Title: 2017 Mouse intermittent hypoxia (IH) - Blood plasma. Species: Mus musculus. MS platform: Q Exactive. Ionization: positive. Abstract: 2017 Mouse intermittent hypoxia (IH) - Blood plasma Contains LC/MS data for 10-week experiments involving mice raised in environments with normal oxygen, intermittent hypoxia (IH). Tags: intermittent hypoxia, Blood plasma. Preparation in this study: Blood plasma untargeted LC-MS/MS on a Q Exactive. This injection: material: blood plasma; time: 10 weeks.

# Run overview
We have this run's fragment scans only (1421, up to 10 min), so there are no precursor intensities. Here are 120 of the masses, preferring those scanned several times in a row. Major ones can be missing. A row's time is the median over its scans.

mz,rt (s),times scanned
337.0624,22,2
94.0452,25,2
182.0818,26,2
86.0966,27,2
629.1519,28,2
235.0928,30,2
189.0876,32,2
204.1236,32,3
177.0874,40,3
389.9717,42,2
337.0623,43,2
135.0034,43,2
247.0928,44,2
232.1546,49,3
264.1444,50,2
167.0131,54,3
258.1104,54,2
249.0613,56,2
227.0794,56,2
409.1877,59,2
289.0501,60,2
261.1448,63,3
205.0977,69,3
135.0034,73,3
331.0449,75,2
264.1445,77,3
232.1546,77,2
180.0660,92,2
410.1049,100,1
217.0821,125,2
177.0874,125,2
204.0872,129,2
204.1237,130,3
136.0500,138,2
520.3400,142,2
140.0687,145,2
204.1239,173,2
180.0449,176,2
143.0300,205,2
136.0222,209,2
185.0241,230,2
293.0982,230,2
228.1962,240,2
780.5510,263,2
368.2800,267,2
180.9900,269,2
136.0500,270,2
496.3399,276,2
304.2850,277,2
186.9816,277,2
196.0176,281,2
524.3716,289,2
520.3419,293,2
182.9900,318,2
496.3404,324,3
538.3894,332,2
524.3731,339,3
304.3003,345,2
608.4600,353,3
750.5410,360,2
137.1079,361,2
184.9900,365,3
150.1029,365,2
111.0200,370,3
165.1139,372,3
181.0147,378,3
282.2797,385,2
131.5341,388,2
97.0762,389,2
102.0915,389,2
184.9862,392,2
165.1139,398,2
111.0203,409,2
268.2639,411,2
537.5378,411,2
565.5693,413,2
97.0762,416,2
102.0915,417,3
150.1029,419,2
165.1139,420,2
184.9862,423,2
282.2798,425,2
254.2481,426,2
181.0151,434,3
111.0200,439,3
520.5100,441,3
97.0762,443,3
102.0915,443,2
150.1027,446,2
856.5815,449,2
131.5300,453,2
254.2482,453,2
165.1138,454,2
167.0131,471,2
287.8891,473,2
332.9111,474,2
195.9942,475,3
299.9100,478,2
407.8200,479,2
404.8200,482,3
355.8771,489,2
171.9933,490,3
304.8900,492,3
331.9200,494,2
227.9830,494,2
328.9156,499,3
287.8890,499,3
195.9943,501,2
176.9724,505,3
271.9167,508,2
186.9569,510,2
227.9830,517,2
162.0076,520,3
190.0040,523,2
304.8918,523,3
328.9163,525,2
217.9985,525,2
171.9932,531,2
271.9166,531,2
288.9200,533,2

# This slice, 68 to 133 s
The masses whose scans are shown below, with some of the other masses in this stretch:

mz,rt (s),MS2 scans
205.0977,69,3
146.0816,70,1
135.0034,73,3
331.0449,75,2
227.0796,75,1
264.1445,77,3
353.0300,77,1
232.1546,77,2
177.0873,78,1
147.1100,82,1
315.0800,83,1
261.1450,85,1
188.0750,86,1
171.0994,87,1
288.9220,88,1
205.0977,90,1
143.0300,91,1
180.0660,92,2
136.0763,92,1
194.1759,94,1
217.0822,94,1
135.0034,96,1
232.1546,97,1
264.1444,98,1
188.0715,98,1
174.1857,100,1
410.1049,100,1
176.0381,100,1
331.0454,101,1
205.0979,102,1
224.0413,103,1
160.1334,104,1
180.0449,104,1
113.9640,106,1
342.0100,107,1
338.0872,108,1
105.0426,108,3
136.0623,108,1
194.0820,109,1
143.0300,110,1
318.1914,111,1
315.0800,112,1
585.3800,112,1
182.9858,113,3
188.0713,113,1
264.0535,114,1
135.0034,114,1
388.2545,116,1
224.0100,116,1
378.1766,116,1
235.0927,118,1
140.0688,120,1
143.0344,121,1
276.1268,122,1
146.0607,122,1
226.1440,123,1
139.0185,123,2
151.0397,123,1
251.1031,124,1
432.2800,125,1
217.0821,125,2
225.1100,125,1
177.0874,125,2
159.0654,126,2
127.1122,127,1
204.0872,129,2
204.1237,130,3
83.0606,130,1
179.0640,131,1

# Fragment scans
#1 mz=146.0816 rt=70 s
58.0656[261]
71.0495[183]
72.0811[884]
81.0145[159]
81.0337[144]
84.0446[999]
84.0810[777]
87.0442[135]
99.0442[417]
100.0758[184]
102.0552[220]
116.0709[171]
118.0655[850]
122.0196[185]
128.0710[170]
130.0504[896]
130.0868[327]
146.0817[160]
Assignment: Ion C6H12NO3+, likely [M+H]+ of C6H11NO3; structure open.

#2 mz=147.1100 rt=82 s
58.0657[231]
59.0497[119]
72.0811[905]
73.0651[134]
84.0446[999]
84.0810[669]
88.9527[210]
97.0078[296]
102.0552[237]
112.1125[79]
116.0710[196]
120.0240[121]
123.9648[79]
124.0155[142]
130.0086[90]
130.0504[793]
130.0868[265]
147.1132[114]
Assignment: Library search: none. No confident formula.

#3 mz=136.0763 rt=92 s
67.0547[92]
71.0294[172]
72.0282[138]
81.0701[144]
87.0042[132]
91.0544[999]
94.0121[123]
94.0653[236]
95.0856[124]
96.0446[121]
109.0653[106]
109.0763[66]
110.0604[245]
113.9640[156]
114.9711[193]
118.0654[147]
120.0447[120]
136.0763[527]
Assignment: Ion formula C8H10NO+; adduct and structure open.

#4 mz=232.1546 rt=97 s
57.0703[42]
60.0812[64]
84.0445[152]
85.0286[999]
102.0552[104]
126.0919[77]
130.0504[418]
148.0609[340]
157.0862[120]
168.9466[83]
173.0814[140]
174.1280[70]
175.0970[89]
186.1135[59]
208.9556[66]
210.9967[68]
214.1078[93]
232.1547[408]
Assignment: [M+H]+ of CAR 4:0, C11H21NO4 (rule-based lipid annotation).

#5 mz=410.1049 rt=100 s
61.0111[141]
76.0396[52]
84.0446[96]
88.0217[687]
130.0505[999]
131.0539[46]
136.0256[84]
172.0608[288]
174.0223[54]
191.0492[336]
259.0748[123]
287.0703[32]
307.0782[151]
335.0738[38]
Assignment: Ion C14H24N3O7S2+, likely [M+H]+ of C14H23N3O7S2; structure open. Likely class: Carboxylic acids and derivatives.
Ranked candidates for C14H23N3O7S2 [M+H]+: CSCSCC(NC(=O)CCC(NC(C)=O)C(=O)O)C(=O)NCC(=O)O (in silico) (21%); CSCSCC(NC(=O)C(CCC(=O)O)NC(C)=O)C(=O)NCC(=O)O (8%); none of these (71%)

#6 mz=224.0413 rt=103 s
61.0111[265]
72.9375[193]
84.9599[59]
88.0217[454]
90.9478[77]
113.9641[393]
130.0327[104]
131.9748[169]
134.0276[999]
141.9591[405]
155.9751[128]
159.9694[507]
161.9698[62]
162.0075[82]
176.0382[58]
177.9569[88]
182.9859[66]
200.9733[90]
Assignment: Ion C7H14NO3S2+, likely [M+H]+ of C7H13NO3S2; structure open. Likely class: Carboxylic acids and derivatives.
Ranked candidates for C7H13NO3S2 [M+H]+: 2-acetamido-3-(methylsulfanylmethylsulfanyl)propanoic acid, CSCSCC(NC(C)=O)C(=O)O (41%); 2-acetamido-4-(methyldisulfanyl)butanoic acid, CSSCCC(NC(C)=O)C(=O)O (4%); none of these (55%)

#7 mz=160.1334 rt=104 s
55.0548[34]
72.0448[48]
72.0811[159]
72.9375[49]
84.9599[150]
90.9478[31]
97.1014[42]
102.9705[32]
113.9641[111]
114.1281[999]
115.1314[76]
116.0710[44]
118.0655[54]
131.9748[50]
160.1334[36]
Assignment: Ion formula C8H18NO2+; adduct and structure open. Likely class: Carboxylic acids and derivatives.

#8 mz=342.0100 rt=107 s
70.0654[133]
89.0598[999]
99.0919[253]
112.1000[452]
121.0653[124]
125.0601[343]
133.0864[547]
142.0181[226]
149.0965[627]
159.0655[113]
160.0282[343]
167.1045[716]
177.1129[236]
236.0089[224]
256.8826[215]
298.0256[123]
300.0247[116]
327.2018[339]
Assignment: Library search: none. No confident formula. Small ions: 133.0864 C6H13O3+, 121.0653 C8H9O+, 99.0919 C5H11N2+, 89.0598 C4H9O2+, 70.0654 C4H8N+.

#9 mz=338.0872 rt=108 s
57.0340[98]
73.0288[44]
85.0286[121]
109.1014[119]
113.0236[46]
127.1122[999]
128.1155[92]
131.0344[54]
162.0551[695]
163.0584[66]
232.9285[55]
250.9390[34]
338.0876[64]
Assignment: Tentative composition C15H16NO8+.

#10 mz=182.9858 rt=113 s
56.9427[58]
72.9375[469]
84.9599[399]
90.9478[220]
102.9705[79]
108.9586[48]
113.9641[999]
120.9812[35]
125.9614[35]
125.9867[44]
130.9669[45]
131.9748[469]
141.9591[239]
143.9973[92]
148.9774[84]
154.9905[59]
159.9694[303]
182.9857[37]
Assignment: Reads as inorganic or metal-containing ion.

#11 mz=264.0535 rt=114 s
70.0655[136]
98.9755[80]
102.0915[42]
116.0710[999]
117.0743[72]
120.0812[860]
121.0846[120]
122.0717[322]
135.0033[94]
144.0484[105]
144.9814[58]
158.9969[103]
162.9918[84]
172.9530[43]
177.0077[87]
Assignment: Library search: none. Candidate ion formulas, none certain: C12H11ClN3O2+ 0.66. The first would be C12H10ClN3O2 as [M+H]+. Small ions: 120.0812 C8H10N+, 116.0710 C5H10NO2+, 70.0655 C4H8N+.

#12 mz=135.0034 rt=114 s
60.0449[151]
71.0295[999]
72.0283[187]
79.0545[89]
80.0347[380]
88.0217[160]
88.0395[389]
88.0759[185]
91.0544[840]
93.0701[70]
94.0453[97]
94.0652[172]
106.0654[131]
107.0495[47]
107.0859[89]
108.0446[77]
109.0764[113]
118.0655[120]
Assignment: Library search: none. No confident formula.

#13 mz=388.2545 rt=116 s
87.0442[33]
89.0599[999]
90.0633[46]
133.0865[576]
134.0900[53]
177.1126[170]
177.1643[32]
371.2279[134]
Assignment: Likely Octaethylene glycol, OCCOCCOCCOCCOCCOCCOCCOCCO (C16H34O9, [M+NH4]+).
Ranked candidates for C16H34O9 [M+NH4]+: Octaethylene glycol, OCCOCCOCCOCCOCCOCCOCCOCCO (89%); none of these (11%)

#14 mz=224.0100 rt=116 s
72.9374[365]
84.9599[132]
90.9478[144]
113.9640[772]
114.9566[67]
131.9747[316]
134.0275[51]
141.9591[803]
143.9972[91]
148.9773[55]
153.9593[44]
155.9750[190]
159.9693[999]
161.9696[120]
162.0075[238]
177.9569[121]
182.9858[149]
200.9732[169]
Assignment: Reads as inorganic or metal-containing ion.

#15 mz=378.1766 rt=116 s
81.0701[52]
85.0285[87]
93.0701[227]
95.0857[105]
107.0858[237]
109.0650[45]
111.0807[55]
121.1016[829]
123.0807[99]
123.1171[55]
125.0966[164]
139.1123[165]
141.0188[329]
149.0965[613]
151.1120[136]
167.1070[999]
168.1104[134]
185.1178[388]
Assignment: Ion C16H28NO9+, likely [M+NH4]+ of C16H24O9; structure open.

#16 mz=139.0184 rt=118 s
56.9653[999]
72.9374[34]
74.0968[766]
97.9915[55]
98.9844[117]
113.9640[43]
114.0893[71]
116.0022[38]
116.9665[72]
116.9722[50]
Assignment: Reads as inorganic or metal-containing ion. A better scan would help confirm this.

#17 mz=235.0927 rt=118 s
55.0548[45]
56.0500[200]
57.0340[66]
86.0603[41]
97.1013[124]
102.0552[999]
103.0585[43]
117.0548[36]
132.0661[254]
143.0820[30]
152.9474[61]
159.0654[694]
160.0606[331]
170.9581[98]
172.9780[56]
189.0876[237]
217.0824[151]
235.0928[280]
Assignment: [M+H]+ of C8H14N2O6; a weak lead is Ethylenediaminetriacetic acid, O=C(O)CNCCN(CC(=O)O)CC(=O)O or something close to it. Likely class: Carboxylic acids and derivatives.
Ranked candidates for C8H14N2O6 [M+H]+: Ethylenediaminetriacetic acid, O=C(O)CNCCN(CC(=O)O)CC(=O)O (39%); none of these (61%)

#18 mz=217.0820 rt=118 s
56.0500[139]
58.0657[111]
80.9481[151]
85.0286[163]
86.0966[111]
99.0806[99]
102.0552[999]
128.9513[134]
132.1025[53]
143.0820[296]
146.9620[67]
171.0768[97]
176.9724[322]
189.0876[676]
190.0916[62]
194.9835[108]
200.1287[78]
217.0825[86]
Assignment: Ion C8H13N2O5+, likely [M+H]+ of C8H12N2O5; structure open. Likely class: Carboxylic acids and derivatives.
Ranked candidates: 2-[4-(carboxymethyl)-3-oxopiperazin-1-yl]acetic acid, O=C(O)CN1CCN(CC(=O)O)C(=O)C1 as [M+H]+ (19%); Ethylenediaminetriacetic acid, O=C(O)CNCCN(CC(=O)O)CC(=O)O as [M+H-H2O]+ (7%); none of these (74%)

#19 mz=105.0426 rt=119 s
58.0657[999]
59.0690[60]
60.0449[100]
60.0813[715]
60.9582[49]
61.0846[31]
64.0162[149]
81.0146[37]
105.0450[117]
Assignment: Ion formula C4H6N2Na+; adduct and structure open. This ion alone may not settle the call.

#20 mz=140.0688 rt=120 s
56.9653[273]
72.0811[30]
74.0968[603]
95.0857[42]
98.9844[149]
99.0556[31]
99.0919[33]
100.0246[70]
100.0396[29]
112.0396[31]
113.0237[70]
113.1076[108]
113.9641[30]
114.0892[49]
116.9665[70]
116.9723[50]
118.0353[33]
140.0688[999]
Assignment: Tentative composition C5H11NNaO2+. This ion alone may not settle the call. Some main peaks are unassigned, so the spectrum may be mixed.

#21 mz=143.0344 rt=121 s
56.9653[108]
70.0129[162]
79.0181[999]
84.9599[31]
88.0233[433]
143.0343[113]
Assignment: Tentative composition C6H7O4+. A better scan would help confirm this.

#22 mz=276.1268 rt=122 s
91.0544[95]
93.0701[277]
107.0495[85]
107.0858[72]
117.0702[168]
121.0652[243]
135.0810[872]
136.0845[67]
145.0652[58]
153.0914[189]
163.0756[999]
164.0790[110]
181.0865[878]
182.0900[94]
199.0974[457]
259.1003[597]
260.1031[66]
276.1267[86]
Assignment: Ion formula C12H22NO4S+; adduct and structure open.

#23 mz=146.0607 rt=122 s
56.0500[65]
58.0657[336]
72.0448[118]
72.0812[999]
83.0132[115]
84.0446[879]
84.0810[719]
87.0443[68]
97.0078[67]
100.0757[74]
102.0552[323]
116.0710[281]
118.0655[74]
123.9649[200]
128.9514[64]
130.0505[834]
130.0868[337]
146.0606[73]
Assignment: Tentative composition C9H8NO+. The call may need more than this one scan. Some main peaks are unassigned, so the spectrum may be mixed.

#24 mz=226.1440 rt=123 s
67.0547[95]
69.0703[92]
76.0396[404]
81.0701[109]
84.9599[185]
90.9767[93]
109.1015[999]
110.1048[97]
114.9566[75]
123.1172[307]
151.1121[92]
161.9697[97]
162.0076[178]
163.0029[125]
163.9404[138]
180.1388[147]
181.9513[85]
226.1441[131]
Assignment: Ion C12H20NO3+, likely [M+H]+ of C12H19NO3; structure open. Likely class: Carboxylic acids and derivatives.

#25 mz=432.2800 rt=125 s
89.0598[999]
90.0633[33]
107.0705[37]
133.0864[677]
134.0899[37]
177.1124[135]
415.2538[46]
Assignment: Likely Nonaethylene glycol, OCCOCCOCCOCCOCCOCCOCCOCCOCCO (C18H38O10, [M+NH4]+). Likely class: Organooxygen compounds.
Ranked candidates for C18H38O10 [M+NH4]+: Nonaethylene glycol, OCCOCCOCCOCCOCCOCCOCCOCCOCCO (86%); none of these (14%)

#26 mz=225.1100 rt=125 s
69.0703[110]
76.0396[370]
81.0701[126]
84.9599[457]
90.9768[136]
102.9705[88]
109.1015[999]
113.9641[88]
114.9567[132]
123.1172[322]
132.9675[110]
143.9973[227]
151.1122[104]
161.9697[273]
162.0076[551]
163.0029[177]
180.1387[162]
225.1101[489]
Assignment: Ion formula C10H18NaO4+; adduct and structure open. This ion alone may not settle the call. Some main peaks are unassigned, so the spectrum may be mixed.

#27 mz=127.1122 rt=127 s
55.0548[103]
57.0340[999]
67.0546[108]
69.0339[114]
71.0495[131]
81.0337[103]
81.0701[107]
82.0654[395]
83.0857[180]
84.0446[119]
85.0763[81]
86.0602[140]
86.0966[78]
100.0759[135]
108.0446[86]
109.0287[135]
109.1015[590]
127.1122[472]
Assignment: Ion C8H15O+, likely [M+H]+ of C8H14O; structure open.
Ranked candidates for C8H14O [M+H]+: octenal, CCCCCC=CC=O (47%); Oct-1-en-3-one, C=CC(=O)CCCCC (5%); 5-methylhept-2-enal, CCC(C)CC=CC=O (4%); 4-ethylhex-2-enal, CCC(C=CC=O)CC (3%); none of these (41%)

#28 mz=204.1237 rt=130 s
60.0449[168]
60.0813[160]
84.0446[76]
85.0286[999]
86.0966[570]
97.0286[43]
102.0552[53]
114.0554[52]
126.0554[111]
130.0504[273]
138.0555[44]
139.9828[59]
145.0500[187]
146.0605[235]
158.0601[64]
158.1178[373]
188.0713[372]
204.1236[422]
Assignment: Ion formula C9H18NO4+; adduct and structure open.

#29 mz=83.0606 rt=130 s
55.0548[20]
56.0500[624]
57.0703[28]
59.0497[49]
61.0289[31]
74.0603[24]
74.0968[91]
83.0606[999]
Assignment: [M+H]+ of C4H6N2; best candidate, uncertain: Fomepizole, Cc1cn[nH]c1. Likely class: Azoles.
Ranked candidates for C4H6N2 [M+H]+: Fomepizole, Cc1cn[nH]c1 (62%); 4-methylimidazole, Cc1cnc[nH]1 (6%); none of these (32%)

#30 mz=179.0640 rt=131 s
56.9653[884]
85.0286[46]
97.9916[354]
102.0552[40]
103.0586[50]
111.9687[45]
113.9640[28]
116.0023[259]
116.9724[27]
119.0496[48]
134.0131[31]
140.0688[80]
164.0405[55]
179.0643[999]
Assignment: Tentative composition C9H11N2S+. The call may need more than this one scan. Some main peaks are unassigned, so the spectrum may be mixed.

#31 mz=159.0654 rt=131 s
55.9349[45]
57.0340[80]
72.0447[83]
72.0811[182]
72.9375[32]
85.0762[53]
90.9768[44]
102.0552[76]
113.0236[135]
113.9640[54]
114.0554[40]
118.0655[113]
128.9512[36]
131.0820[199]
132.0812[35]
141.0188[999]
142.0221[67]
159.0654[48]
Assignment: Ion formula C7H11O4+; adduct and structure open. May be an in-source fragment. Some main peaks are unassigned, so the spectrum may be mixed.

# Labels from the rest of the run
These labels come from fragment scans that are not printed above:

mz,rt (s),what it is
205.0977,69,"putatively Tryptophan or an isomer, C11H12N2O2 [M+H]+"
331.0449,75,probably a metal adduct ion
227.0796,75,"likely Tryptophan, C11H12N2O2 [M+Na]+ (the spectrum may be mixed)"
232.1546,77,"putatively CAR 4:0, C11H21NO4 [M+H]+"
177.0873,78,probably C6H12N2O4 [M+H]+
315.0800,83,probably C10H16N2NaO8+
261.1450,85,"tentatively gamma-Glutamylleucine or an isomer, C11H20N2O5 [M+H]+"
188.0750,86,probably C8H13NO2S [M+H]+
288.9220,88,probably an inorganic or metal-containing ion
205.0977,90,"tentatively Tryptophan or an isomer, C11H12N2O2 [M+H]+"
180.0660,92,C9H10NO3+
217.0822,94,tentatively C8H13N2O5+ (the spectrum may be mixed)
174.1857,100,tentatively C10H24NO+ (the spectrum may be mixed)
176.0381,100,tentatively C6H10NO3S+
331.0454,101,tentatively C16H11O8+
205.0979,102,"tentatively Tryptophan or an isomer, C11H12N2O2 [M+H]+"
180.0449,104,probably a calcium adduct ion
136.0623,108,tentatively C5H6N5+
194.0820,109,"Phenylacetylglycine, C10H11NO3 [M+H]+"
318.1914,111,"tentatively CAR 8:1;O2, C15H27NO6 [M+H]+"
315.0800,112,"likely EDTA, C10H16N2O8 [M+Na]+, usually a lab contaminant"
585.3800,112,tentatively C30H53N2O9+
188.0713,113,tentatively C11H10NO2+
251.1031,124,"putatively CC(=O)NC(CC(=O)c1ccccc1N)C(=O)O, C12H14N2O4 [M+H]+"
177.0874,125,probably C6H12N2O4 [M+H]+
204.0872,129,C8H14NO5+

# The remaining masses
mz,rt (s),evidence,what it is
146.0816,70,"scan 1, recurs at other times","probably C6H11NO3 [M+H]+ (perhaps background, or a peak's tail)"
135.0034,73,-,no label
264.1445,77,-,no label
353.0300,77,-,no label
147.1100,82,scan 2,no label
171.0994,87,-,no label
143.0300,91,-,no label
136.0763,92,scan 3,C8H10NO+
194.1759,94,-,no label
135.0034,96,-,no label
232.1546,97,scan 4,"CAR 4:0, C11H21NO4 [M+H]+"
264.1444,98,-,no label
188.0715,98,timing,probably [M+H-NH3]+ of the molecule that gives 205.0979 (tentatively Tryptophan or an isomer)
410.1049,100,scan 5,probably C14H23N3O7S2 [M+H]+
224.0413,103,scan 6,probably C7H13NO3S2 [M+H]+
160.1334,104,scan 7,C8H18NO2+
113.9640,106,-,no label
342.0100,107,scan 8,no label
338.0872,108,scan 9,tentatively C15H16NO8+
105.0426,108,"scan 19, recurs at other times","probably C4H6N2Na+ (perhaps background, or a peak's tail)"
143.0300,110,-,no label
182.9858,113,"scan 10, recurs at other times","probably an inorganic or metal-containing ion (perhaps background, or a peak's tail)"
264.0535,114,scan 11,no label
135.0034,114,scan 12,no label
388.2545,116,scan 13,"likely Octaethylene glycol, C16H34O9 [M+NH4]+, usually a lab contaminant"
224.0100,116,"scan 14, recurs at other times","probably an inorganic or metal-containing ion (perhaps background, or a peak's tail)"
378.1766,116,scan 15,probably C16H24O9 [M+NH4]+
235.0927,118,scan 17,"tentatively Ethylenediaminetriacetic acid or an isomer, C8H14N2O6 [M+H]+"
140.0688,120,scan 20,tentatively C5H11NNaO2+ (the spectrum may be mixed)
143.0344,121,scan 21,tentatively C6H7O4+
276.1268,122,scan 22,C12H22NO4S+
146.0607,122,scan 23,tentatively C9H8NO+ (the spectrum may be mixed)
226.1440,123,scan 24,probably C12H19NO3 [M+H]+
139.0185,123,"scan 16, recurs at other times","probably an inorganic or metal-containing ion (perhaps background, or a peak's tail)"
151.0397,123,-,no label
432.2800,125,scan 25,"likely Nonaethylene glycol, C18H38O10 [M+NH4]+, usually a lab contaminant"
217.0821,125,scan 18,probably C8H12N2O5 [M+H]+
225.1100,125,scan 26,probably C10H18NaO4+ (the spectrum may be mixed)
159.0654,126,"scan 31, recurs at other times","probably C7H11O4+ (the spectrum may be mixed) (perhaps background, or a peak's tail)"
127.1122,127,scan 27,probably C8H14O [M+H]+
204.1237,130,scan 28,C9H18NO4+
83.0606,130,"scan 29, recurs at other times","tentatively Fomepizole, C4H6N2 [M+H]+ (perhaps background, or a peak's tail)"
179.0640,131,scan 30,tentatively C9H11N2S+ (the spectrum may be mixed)

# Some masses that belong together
- At 102 s, 2 masses probably come from one molecule, tentatively Tryptophan or an isomer (C11H12N2O2): 205.0979 [M+H]+ and 188.0715 [M+H-NH3]+.